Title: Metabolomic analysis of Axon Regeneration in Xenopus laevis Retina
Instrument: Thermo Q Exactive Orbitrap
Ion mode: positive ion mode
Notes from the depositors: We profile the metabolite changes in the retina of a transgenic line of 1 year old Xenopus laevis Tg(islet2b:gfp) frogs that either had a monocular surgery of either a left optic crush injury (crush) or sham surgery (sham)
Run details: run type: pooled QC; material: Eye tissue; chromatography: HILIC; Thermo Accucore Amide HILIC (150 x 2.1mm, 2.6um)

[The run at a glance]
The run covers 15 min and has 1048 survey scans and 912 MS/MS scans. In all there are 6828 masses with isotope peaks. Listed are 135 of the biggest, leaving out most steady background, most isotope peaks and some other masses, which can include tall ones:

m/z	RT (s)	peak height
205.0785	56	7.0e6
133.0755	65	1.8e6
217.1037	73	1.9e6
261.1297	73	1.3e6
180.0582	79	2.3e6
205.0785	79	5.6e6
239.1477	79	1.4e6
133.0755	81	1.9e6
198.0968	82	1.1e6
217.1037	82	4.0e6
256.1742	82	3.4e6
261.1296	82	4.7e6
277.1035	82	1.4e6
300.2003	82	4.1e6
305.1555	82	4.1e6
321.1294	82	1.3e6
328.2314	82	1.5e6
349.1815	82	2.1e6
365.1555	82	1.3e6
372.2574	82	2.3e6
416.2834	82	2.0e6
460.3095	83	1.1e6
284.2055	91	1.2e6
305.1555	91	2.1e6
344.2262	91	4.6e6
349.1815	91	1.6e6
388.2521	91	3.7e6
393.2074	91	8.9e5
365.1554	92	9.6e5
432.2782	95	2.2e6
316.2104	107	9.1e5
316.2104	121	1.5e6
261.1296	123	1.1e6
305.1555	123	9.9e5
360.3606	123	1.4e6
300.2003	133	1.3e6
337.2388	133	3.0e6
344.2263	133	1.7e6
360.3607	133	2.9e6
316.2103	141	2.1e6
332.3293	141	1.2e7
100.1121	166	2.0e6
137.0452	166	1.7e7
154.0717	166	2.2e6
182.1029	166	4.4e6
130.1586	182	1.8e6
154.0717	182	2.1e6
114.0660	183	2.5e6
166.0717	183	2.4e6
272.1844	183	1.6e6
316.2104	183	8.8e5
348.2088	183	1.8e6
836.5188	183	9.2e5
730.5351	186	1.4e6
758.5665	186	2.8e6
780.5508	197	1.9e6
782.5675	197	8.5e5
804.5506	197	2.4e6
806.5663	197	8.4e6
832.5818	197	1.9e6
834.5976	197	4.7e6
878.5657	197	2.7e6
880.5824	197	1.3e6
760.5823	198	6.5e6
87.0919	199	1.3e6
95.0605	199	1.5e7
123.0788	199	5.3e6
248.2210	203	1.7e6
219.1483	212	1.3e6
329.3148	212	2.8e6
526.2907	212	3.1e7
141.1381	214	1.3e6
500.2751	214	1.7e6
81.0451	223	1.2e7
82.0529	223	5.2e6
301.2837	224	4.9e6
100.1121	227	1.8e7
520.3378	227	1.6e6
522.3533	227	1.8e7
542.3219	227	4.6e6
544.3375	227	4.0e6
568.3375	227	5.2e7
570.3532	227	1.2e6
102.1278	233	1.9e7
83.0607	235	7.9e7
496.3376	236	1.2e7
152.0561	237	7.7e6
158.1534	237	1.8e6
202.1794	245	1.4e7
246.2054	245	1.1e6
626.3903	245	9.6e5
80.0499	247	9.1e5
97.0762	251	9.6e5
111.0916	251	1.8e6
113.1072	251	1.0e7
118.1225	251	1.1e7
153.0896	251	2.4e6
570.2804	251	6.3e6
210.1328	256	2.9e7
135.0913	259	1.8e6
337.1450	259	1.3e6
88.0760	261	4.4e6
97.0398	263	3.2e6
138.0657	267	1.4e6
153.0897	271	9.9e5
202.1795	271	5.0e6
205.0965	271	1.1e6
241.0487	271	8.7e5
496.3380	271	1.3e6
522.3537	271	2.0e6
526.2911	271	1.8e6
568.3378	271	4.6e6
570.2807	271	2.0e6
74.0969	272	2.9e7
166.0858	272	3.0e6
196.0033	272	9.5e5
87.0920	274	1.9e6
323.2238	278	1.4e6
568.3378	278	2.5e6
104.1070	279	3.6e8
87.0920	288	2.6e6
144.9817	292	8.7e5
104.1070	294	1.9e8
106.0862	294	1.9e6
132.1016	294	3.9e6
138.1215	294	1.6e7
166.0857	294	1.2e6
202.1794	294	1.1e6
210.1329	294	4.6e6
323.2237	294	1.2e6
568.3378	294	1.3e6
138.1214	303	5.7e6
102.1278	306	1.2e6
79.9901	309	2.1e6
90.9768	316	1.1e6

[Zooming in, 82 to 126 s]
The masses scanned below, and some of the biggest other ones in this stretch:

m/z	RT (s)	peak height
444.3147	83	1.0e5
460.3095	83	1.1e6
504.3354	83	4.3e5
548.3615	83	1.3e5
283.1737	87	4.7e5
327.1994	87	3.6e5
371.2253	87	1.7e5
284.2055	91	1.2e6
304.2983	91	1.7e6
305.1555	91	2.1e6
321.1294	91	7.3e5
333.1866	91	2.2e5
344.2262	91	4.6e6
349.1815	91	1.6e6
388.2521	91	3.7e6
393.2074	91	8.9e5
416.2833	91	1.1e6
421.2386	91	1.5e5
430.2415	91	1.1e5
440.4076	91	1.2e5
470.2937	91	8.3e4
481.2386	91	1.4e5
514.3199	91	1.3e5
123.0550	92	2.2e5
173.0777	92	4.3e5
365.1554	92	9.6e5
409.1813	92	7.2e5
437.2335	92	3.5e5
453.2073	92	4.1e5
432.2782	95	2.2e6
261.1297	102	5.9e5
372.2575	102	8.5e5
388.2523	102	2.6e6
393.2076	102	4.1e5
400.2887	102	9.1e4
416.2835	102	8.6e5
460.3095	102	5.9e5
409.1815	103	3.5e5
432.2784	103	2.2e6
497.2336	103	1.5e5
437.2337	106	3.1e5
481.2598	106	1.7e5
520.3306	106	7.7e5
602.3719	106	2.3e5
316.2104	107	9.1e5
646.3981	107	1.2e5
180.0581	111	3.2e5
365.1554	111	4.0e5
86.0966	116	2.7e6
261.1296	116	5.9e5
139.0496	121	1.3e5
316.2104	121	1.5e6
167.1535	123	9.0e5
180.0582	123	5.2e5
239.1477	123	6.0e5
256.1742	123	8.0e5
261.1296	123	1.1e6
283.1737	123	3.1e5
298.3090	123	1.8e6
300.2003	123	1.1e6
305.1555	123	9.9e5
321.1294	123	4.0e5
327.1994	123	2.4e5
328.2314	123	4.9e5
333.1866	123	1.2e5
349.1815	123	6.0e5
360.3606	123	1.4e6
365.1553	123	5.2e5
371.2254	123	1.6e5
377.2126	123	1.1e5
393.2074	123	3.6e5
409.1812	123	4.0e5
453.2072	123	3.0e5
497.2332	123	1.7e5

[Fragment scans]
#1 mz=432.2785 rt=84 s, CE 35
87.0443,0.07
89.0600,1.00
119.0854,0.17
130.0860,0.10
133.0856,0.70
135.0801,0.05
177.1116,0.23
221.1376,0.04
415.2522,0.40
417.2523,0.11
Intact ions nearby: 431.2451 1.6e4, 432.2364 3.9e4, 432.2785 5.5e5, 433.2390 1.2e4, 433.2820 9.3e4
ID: [M+NH4]+ of C18H38O10, probably Nonaethylene glycol, OCCOCCOCCOCCOCCOCCOCCOCCOCCO.
Annotated peaks:
  87.0443 C4H7O2+
  89.0600 C4H9O2+ (piece *CCOCCO)
  119.0854 C9H11+
  133.0856 C6H13O3+ (piece *CCOCCOCCO)
  135.0801 C9H11O+
  177.1116 C8H17O4+ (piece *CCOCCOCCOCCO)
  221.1376 C10H21O5+ (piece *CCOCCOCCOCCOCCO)
Possible structures for C18H38O10 [M+NH4]+ (probability):
  Nonaethylene glycol, OCCOCCOCCOCCOCCOCCOCCOCCOCCO 0.85
  other 0.15

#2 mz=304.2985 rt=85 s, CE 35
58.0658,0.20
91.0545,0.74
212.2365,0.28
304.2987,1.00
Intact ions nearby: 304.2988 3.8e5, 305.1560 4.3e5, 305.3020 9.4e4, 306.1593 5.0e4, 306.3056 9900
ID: Tentatively Benzododecinium, CCCCCCCCCCCC[N+](C)(C)Cc1ccccc1 or a related isomer (C21H38N, [M]+). This spectrum alone may not be enough to confirm it.
Annotated peaks:
  58.0658 C3H8N+
  91.0545 C7H7+
  212.2365 C14H30N+ loss of C7H8
  304.2987 precursor

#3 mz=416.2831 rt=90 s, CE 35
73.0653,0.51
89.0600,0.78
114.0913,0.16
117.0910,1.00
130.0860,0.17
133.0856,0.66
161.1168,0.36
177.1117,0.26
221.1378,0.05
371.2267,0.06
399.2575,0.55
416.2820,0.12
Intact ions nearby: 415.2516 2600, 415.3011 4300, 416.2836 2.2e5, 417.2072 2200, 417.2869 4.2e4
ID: [M+NH4]+ of C18H38O9, probably 3,6,9,12,15,18,21,24-octaoxahexacosan-1-ol, CCOCCOCCOCCOCCOCCOCCOCCOCCO.
Annotated peaks:
  73.0653 C4H9O+ (piece *CCOCC)
  89.0600 C4H9O2+
  117.0910 C6H13O2+ (piece *CCOCCOCC)
  133.0856 C6H13O3+
  161.1168 C8H17O3+ (piece *CCOCCOCCOCC)
  177.1117 C8H17O4+
  221.1378 C10H21O5+
  371.2267 C16H35O9+ loss of C2H7N
  399.2575 C18H39O9+ loss of NH3
  416.2820 precursor
Possible structures for C18H38O9 [M+NH4]+ (probability):
  3,6,9,12,15,18,21,24-octaoxahexacosan-1-ol, CCOCCOCCOCCOCCOCCOCCOCCOCCO 0.73
  other 0.27

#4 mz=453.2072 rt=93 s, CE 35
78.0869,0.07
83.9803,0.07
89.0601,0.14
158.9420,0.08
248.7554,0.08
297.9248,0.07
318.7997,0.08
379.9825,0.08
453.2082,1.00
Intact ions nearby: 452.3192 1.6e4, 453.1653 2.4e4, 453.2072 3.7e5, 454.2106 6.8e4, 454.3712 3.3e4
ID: Appears at about the same time as scan 1, and together they fit one molecule, C18H38O10, as [M+NH4]+ there and [M+K]+ here. The ion is then C18H38KO10+.

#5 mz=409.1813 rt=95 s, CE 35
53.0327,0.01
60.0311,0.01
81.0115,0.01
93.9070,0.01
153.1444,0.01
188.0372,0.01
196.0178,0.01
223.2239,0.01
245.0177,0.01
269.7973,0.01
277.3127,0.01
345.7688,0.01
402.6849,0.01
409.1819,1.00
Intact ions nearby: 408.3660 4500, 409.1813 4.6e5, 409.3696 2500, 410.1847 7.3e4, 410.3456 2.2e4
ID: Ion formula probably C16H34KO9+. Another ion of the same compound would help confirm this.

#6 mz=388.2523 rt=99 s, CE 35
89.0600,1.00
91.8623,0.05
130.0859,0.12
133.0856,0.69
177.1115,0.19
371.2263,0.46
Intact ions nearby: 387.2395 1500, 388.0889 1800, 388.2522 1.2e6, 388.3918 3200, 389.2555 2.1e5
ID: Comes out with scan 5, and together they fit one molecule, C16H34O9, as [M+K]+ there and [M+NH4]+ here. [M+NH4]+ of C16H34O9: Octaethylene glycol, OCCOCCOCCOCCOCCOCCOCCOCCO.
Annotated peaks:
  89.0600 C4H9O2+ (piece *CCOCCO)
  133.0856 C6H13O3+ (piece *CCOCCOCCO)
  177.1115 C8H17O4+ (piece *CCOCCOCCOCCO)
  371.2263 C16H35O9+ loss of NH3
Possible structures for C16H34O9 [M+NH4]+ (probability):
  Octaethylene glycol, OCCOCCOCCOCCOCCOCCOCCOCCO 0.91
  other 0.09

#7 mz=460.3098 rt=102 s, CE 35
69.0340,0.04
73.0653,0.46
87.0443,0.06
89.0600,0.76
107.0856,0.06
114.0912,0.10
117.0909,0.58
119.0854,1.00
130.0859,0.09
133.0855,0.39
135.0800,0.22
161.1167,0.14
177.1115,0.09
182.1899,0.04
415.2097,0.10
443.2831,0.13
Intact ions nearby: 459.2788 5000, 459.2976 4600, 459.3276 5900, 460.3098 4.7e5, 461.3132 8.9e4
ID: Tentatively PEG-10EO, CCOCCOCCOCCOCCOCCOCCOCCOCCOCCO (C20H42O10, [M+NH4]+).
Annotated peaks:
  69.0340 C4H5O+
  73.0653 C4H9O+
  87.0443 C4H7O2+
  89.0600 C4H9O2+
  107.0856 C8H11+
  117.0909 C6H13O2+
  119.0854 C9H11+
  133.0855 C6H13O3+
  135.0800 C9H11O+
  161.1167 C8H17O3+
  177.1115 C8H17O4+
  182.1899 C12H24N+
Possible structures for C20H42O10 [M+NH4]+ (probability):
  PEG-10EO, CCOCCOCCOCCOCCOCCOCCOCCOCCOCCO 0.69
  other 0.31

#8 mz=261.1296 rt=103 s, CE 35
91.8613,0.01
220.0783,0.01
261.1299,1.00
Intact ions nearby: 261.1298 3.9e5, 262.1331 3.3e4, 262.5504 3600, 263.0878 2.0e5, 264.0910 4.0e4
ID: The ion is C10H22NaO6+. Another ion of the same compound would help confirm this.

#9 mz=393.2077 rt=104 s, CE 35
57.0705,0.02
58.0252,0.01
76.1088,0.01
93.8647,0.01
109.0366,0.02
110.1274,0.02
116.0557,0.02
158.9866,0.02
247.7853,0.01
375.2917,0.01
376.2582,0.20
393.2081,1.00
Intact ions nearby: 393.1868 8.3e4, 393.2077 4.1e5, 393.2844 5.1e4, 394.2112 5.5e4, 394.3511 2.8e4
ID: The ion is C16H34NaO9+. Another ion of the same compound would help confirm this.

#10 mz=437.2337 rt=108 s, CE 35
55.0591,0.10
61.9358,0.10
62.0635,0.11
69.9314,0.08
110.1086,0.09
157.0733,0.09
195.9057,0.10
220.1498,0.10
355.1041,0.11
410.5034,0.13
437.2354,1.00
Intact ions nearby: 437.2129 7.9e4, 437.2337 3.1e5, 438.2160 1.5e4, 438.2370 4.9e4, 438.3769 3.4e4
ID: The ion is C18H38NaO10+. Another ion of the same compound would help confirm this.

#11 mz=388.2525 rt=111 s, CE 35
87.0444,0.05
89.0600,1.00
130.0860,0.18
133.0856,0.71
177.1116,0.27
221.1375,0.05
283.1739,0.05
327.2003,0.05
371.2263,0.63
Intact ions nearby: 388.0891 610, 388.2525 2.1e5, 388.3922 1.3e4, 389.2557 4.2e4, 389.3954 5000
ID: [M+NH4]+ of C16H34O9: Octaethylene glycol, OCCOCCOCCOCCOCCOCCOCCOCCO.
Annotated peaks:
  87.0444 C4H7O2+
  89.0600 C4H9O2+ (piece *CCOCCO)
  133.0856 C6H13O3+ (piece *CCOCCOCCO)
  177.1116 C8H17O4+ (piece *CCOCCOCCOCCO)
  327.2003 C14H31O8+ (piece *OCCOCCOCCOCCOCCOCCOCCO)
  371.2263 C16H35O9+ loss of NH3
Possible structures for C16H34O9 [M+NH4]+ (probability):
  Octaethylene glycol, OCCOCCOCCOCCOCCOCCOCCOCCO 0.91
  other 0.09

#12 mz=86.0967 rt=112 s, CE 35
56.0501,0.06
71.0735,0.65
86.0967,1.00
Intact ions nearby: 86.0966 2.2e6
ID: Ion formula probably C5H12N+.
Annotated peaks:
  56.0501 C3H6N+ loss of C2H6
  86.0967 precursor
Possible structures (probability):
  n,n,n-trimethylethenaminium, C=C[N+](C)(C)C as [M]+ 0.17
  diethyl(methanidylidene)azanium, [CH-]=[N+](CC)CC as [M+H]+ 0.07
  N-ethenyl-N-methylethanamine, C=CN(C)CC as [M+H]+ 0.03
  other 0.73

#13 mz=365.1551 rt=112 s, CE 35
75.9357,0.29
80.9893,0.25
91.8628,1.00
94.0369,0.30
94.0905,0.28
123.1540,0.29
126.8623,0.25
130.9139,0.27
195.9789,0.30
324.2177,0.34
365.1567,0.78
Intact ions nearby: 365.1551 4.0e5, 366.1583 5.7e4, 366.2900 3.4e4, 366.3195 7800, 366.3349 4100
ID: The ion is C14H30KO8+. Another ion of the same compound would help confirm this. Some main peaks are unassigned, so the spectrum may be mixed.

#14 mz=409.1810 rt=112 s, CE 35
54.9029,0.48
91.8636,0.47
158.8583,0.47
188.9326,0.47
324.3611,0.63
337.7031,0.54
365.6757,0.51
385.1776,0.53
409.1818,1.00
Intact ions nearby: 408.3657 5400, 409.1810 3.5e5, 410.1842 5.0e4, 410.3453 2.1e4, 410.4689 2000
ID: Ion formula probably C16H34KO9+. Another ion of the same compound would help confirm this. Some main peaks are unassigned, so the spectrum may be mixed.

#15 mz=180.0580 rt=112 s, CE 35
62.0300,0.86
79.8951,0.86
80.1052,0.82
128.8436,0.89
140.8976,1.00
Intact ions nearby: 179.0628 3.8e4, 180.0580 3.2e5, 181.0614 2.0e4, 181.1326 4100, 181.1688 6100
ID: The ion is C8H10N3S+. A better scan would help confirm this. Some main peaks are unassigned, so the spectrum may be mixed.

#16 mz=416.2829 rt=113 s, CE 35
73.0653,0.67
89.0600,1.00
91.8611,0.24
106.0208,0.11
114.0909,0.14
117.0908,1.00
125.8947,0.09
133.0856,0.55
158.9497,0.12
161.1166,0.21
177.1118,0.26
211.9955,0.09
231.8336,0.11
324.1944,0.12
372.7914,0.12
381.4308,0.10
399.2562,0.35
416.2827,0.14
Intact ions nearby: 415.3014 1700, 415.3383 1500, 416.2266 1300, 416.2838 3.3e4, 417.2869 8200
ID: [M+NH4]+ of C18H38O9, probably 3,6,9,12,15,18,21,24-octaoxahexacosan-1-ol, CCOCCOCCOCCOCCOCCOCCOCCOCCO.
Annotated peaks:
  73.0653 C4H9O+ (piece *CCOCC)
  89.0600 C4H9O2+
  117.0908 C6H13O2+ (piece *CCOCCOCC)
  133.0856 C6H13O3+
  161.1166 C8H17O3+ (piece *CCOCCOCCOCC)
  177.1118 C8H17O4+
  416.2827 precursor
Possible structures for C18H38O9 [M+NH4]+ (probability):
  3,6,9,12,15,18,21,24-octaoxahexacosan-1-ol, CCOCCOCCOCCOCCOCCOCCOCCOCCO 0.71
  other 0.29

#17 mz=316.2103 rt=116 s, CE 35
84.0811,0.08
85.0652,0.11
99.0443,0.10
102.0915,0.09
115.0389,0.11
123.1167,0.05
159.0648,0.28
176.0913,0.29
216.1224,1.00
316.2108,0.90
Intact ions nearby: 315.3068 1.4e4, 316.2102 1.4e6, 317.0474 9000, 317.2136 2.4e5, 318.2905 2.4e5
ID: Tentatively COC(=O)CCC(=O)OCCN1C(C)(C)CC(O)CC1(C)C (C16H29NO5, [M+H]+).
Annotated peaks:
  84.0811 C5H10N+
  85.0652 C5H9O+
  99.0443 C5H7O2+
  102.0915 C5H12NO+
  115.0389 C5H7O3+
  123.1167 C9H15+
  159.0648 C7H11O4+
  176.0913 C7H14NO4+
  216.1224 C10H18NO4+
  316.2108 precursor
Possible structures for C16H29NO5 [M+H]+ (probability):
  COC(=O)CCC(=O)OCCN1C(C)(C)CC(O)CC1(C)C 0.65
  C=C(CC(=O)OC)OOCCN1C(C)(C)CC(O)CC1(C)C 0.06
  COC(=O)CCC(=O)OCCN1C(C)(C)CCC(O)C1(C)C 0.03
  other 0.26

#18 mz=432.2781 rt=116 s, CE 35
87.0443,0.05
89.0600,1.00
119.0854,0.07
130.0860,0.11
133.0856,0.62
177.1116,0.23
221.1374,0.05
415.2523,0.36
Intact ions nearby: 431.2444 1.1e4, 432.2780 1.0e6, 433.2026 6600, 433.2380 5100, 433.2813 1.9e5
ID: [M+NH4]+ of C18H38O10, probably Nonaethylene glycol, OCCOCCOCCOCCOCCOCCOCCOCCOCCO.
Annotated peaks:
  87.0443 C4H7O2+
  89.0600 C4H9O2+ (piece *CCOCCO)
  119.0854 C9H11+
  133.0856 C6H13O3+ (piece *CCOCCOCCO)
  177.1116 C8H17O4+ (piece *CCOCCOCCOCCO)
  221.1374 C10H21O5+ (piece *CCOCCOCCOCCOCCO)
Possible structures for C18H38O10 [M+NH4]+ (probability):
  Nonaethylene glycol, OCCOCCOCCOCCOCCOCCOCCOCCOCCO 0.88
  other 0.12

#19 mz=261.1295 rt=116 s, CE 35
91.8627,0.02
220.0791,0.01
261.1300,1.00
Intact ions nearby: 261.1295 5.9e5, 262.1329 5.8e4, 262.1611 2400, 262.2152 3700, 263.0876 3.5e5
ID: The ion is C10H22NaO6+. Another ion of the same compound would help confirm this.

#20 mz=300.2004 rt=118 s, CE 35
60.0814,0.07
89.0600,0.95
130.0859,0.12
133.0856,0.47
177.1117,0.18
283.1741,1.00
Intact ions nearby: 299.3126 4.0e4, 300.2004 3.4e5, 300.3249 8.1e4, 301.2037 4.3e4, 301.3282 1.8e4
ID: [M+NH4]+ of C12H26O7: Hexaethylene glycol, OCCOCCOCCOCCOCCOCCO.
Annotated peaks:
  89.0600 C4H9O2+ (piece *CCOCCO)
  133.0856 C6H13O3+ (piece *CCOCCOCCO)
  283.1741 C12H27O7+ loss of NH3
Possible structures for C12H26O7 [M+NH4]+ (probability):
  Hexaethylene glycol, OCCOCCOCCOCCOCCOCCO 0.93
  other 0.07

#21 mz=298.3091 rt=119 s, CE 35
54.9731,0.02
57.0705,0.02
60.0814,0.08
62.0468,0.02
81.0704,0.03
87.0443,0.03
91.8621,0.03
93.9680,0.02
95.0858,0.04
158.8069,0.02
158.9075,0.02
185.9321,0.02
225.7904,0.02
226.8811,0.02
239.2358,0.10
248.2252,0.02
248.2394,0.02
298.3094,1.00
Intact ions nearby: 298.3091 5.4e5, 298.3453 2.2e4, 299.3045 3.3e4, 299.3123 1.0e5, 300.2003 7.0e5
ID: Ion formula probably C19H40NO+.

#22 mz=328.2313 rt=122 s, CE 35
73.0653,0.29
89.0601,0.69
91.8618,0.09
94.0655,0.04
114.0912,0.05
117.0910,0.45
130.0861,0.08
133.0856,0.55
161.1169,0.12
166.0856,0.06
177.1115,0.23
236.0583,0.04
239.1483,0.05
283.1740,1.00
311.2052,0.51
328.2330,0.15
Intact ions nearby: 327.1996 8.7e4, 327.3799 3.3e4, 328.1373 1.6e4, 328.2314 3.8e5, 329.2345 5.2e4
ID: Ion C14H34NO7+, likely [M+NH4]+ of C14H30O7; structure open. Likely class: Organooxygen compounds.
Annotated peaks:
  73.0653 C4H9O+
  89.0601 C4H9O2+
  117.0910 C6H13O2+
  133.0856 C6H13O3+
  161.1169 C8H17O3+
  166.0856 C9H12NO2+
  177.1115 C8H17O4+
  239.1483 C10H23O6+ loss of C4H11NO
  283.1740 C12H27O7+ loss of C2H7N
  328.2330 precursor
Possible structures for C14H30O7 [M+NH4]+ (probability):
  CCOCCOCCOCCOCCOCCOCCO 0.46
  other 0.54

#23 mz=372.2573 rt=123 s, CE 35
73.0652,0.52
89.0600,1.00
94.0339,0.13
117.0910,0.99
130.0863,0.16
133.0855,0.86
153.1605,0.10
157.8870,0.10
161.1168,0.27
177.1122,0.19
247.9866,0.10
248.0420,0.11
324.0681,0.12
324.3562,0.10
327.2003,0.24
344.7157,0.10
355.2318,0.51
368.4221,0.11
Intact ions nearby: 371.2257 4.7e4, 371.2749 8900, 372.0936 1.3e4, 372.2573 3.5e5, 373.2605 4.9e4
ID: [M+NH4]+ of C16H34O8, probably CCOCCOCCOCCOCCOCCOCCOCCO.
Annotated peaks:
  73.0652 C4H9O+ (piece *CCOCC)
  89.0600 C4H9O2+
  117.0910 C6H13O2+ (piece *CCOCCOCC)
  133.0855 C6H13O3+
  161.1168 C8H17O3+ (piece *CCOCCOCCOCC)
  177.1122 C8H17O4+
  327.2003 C14H31O8+ loss of C2H7N
  355.2318 C16H35O8+ loss of NH3
Possible structures for C16H34O8 [M+NH4]+ (probability):
  CCOCCOCCOCCOCCOCCOCCOCCO 0.70
  other 0.30

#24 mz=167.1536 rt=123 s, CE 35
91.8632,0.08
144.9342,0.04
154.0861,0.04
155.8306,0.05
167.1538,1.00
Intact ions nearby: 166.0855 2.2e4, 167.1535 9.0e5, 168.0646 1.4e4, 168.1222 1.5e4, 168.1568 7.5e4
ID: Ion formula probably C10H19N2+.

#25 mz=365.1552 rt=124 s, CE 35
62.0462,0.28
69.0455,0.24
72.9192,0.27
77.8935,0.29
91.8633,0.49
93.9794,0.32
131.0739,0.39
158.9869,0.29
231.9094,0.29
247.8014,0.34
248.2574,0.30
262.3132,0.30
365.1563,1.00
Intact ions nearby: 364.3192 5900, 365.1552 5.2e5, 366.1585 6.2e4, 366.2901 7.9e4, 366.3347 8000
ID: Ion formula probably C14H30KO8+. Another ion of the same compound would help confirm this. Some main peaks are unassigned, so the spectrum may be mixed.

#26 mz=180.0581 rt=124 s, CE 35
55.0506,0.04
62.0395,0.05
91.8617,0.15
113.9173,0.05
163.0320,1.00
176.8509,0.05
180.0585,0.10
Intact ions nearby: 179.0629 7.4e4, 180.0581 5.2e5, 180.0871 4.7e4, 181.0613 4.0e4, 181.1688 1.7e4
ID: Candidate ion formulas, none certain: C8H10N3S+ 0.96. If right, neutral C8H9N3S, [M+H]+. Neutral losses: NH3 to 163.0320.

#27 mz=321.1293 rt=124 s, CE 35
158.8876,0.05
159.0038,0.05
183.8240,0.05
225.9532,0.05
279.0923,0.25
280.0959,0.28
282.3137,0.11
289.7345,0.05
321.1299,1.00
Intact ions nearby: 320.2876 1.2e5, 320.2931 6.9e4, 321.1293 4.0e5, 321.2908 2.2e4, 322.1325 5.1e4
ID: Comes out with scan 20, and together they fit one molecule, C12H26O7, as [M+NH4]+ there and [M+K]+ here. The ion is then C12H26KO7+.

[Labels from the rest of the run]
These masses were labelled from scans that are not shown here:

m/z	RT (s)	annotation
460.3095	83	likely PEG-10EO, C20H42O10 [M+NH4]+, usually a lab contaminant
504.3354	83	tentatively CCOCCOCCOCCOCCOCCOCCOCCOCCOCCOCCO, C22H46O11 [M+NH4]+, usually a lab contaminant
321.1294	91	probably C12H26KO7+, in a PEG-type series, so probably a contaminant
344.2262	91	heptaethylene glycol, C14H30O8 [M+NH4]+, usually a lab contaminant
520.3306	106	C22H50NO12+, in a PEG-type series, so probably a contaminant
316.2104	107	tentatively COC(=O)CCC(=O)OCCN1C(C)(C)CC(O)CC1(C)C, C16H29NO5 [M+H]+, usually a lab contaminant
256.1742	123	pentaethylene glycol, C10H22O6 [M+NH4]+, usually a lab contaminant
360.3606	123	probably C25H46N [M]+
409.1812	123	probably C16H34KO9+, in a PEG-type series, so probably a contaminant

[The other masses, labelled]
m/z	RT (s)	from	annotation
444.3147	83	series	probably an ethoxylated polymer, one of a series with steps of C2H4O
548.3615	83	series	probably an ethoxylated polymer, one of a series with steps of C2H4O
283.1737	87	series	probably an ethoxylated polymer, one of a series with steps of C2H4O
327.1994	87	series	probably an ethoxylated polymer, one of a series with steps of C2H4O
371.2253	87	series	probably an ethoxylated polymer, one of a series with steps of C2H4O
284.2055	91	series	probably an ethoxylated polymer, one of a series with steps of C2H4O
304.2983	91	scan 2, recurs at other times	tentatively Benzododecinium or an isomer, C21H38N [M]+, usually a lab contaminant (perhaps background, or a peak's tail)
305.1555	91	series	probably an ethoxylated polymer, one of a series with steps of C2H4O
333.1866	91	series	probably an ethoxylated polymer, one of a series with steps of C2H4O
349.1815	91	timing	probably [M+Na]+ of the molecule that gives 344.2262 (heptaethylene glycol), usually a lab contaminant
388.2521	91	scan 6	Octaethylene glycol, C16H34O9 [M+NH4]+, usually a lab contaminant
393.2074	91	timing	probably [M+Na]+ of the molecule that gives 388.2521 (Octaethylene glycol), usually a lab contaminant
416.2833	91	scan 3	likely 3,6,9,12,15,18,21,24-octaoxahexacosan-1-ol, C18H38O9 [M+NH4]+, usually a lab contaminant
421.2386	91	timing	probably [M+Na]+ of the molecule that gives 416.2833 (likely 3,6,9,12,15,18,21,24-octaoxahexacosan-1-ol), usually a lab contaminant
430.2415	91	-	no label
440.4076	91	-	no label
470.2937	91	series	probably an ethoxylated polymer, one of a series with steps of C2H4O
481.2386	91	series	probably an ethoxylated polymer, one of a series with steps of C2H4O
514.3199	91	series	probably an ethoxylated polymer, one of a series with steps of C2H4O
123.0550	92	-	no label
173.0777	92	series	probably an ethoxylated polymer, one of a series with steps of C2H4O
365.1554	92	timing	probably [M+K]+ of the molecule that gives 344.2262 (heptaethylene glycol), usually a lab contaminant
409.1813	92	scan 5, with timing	probably [M+K]+ of the molecule that gives 388.2521 (Octaethylene glycol), usually a lab contaminant
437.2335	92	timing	probably [M+Na]+ of the molecule that gives 432.2782 (likely Nonaethylene glycol), usually a lab contaminant
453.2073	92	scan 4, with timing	probably [M+K]+ of the molecule that gives 432.2782 (likely Nonaethylene glycol), usually a lab contaminant
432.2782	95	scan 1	likely Nonaethylene glycol, C18H38O10 [M+NH4]+, usually a lab contaminant
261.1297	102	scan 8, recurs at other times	probably C10H22NaO6+ (perhaps background, or a peak's tail)
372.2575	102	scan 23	likely CCOCCOCCOCCOCCOCCOCCOCCO, C16H34O8 [M+NH4]+, usually a lab contaminant
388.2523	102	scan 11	Octaethylene glycol, C16H34O9 [M+NH4]+, usually a lab contaminant
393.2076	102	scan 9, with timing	probably [M+Na]+ of the molecule that gives 388.2523 (Octaethylene glycol), usually a lab contaminant
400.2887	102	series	probably an ethoxylated polymer, one of a series with steps of C2H4O
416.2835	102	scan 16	likely 3,6,9,12,15,18,21,24-octaoxahexacosan-1-ol, C18H38O9 [M+NH4]+, usually a lab contaminant
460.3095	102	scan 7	tentatively PEG-10EO, C20H42O10 [M+NH4]+, usually a lab contaminant
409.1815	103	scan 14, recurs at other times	tentatively C16H34KO9+ (the spectrum may be mixed) (perhaps background, or a peak's tail)
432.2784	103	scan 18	likely Nonaethylene glycol, C18H38O10 [M+NH4]+, usually a lab contaminant
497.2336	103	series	probably an ethoxylated polymer, one of a series with steps of C2H4O
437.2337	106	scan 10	probably C18H38NaO10+
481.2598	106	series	probably an ethoxylated polymer, one of a series with steps of C2H4O
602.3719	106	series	probably an ethoxylated polymer, one of a series with steps of C2H4O
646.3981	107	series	probably an ethoxylated polymer, one of a series with steps of C2H4O
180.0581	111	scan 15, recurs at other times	probably C8H10N3S+ (the spectrum may be mixed) (perhaps background, or a peak's tail)
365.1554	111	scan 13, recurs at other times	probably C14H30KO8+ (the spectrum may be mixed) (perhaps background, or a peak's tail)
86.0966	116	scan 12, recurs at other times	tentatively C5H12N+ (perhaps background, or a peak's tail)
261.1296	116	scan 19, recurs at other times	probably C10H22NaO6+ (perhaps background, or a peak's tail)
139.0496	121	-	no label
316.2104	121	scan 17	tentatively COC(=O)CCC(=O)OCCN1C(C)(C)CC(O)CC1(C)C, C16H29NO5 [M+H]+, usually a lab contaminant
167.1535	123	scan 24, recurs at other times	tentatively C10H19N2+ (perhaps background, or a peak's tail)
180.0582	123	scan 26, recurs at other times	no label (perhaps background, or a peak's tail)
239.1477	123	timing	probably [M+H]+ of the molecule that gives 256.1742 (pentaethylene glycol), usually a lab contaminant
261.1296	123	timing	probably [M+Na]+ of the molecule that gives 256.1742 (pentaethylene glycol), usually a lab contaminant
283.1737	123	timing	probably [M+H]+ of the molecule that gives 300.2003 (Hexaethylene glycol), usually a lab contaminant
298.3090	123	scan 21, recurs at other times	tentatively C19H40NO+ (perhaps background, or a peak's tail)
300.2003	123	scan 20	Hexaethylene glycol, C12H26O7 [M+NH4]+, usually a lab contaminant
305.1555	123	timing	probably [M+Na]+ of the molecule that gives 300.2003 (Hexaethylene glycol), usually a lab contaminant
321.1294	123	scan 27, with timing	probably [M+K]+ of the molecule that gives 300.2003 (Hexaethylene glycol), usually a lab contaminant
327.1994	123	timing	probably [M+H]+ of the molecule that gives 365.1553 (tentatively C14H30O8), in a PEG-type series, so probably a contaminant
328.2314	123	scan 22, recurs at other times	probably C14H30O7 [M+NH4]+ (perhaps background, or a peak's tail)
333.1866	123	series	probably an ethoxylated polymer, one of a series with steps of C2H4O
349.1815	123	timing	probably [M+Na]+ of the molecule that gives 365.1553 (tentatively C14H30O8), in a PEG-type series, so probably a contaminant
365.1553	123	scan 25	tentatively C14H30KO8+ (the spectrum may be mixed), which with 327.1994 and 349.1815 fits [M+K]+ of C14H30O8, in a PEG-type series, so probably a contaminant
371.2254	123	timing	probably [M+H]+ of the molecule that gives 409.1812 (C16H34O9), in a PEG-type series, so probably a contaminant
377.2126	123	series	probably an ethoxylated polymer, one of a series with steps of C2H4O
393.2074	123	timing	probably [M+Na]+ of the molecule that gives 409.1812 (C16H34O9), in a PEG-type series, so probably a contaminant
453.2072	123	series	probably an ethoxylated polymer, one of a series with steps of C2H4O
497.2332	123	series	probably an ethoxylated polymer, one of a series with steps of C2H4O

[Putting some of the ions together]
- At 91 s, 3 masses probably come from one molecule, Octaethylene glycol (C16H34O9), usually a lab contaminant: 388.2521 [M+NH4]+, 393.2074 [M+Na]+ and 409.1813 [M+K]+.
- At 91 s, 2 masses probably come from one molecule, likely 3,6,9,12,15,18,21,24-octaoxahexacosan-1-ol (C18H38O9), usually a lab contaminant: 416.2833 [M+NH4]+ and 421.2386 [M+Na]+.
- At 91 s, 3 masses probably come from one molecule, heptaethylene glycol (C14H30O8), usually a lab contaminant: 344.2262 [M+NH4]+, 349.1815 [M+Na]+ and 365.1554 [M+K]+.
- At 95 s, 3 masses probably come from one molecule, likely Nonaethylene glycol (C18H38O10), usually a lab contaminant: 432.2782 [M+NH4]+, 437.2335 [M+Na]+ and 453.2073 [M+K]+.
- At 102 s, 2 masses probably come from one molecule, Octaethylene glycol (C16H34O9), usually a lab contaminant: 388.2523 [M+NH4]+ and 393.2076 [M+Na]+.
- At 123 s, 4 masses probably come from one molecule, Hexaethylene glycol (C12H26O7), usually a lab contaminant: 300.2003 [M+NH4]+, 283.1737 [M+H]+, 305.1555 [M+Na]+ and 321.1294 [M+K]+.
- At 123 s, 3 masses probably come from one molecule, pentaethylene glycol (C10H22O6), usually a lab contaminant: 256.1742 [M+NH4]+, 239.1477 [M+H]+ and 261.1296 [M+Na]+.
- At 123 s, 3 masses probably come from one molecule, C14H30O8, in a PEG-type series, so probably a contaminant: 365.1553 [M+K]+, 327.1994 [M+H]+ and 349.1815 [M+Na]+.
- At 123 s, 3 masses probably come from one molecule, C16H34O9, in a PEG-type series, so probably a contaminant: 409.1812 [M+K]+, 371.2254 [M+H]+ and 393.2074 [M+Na]+.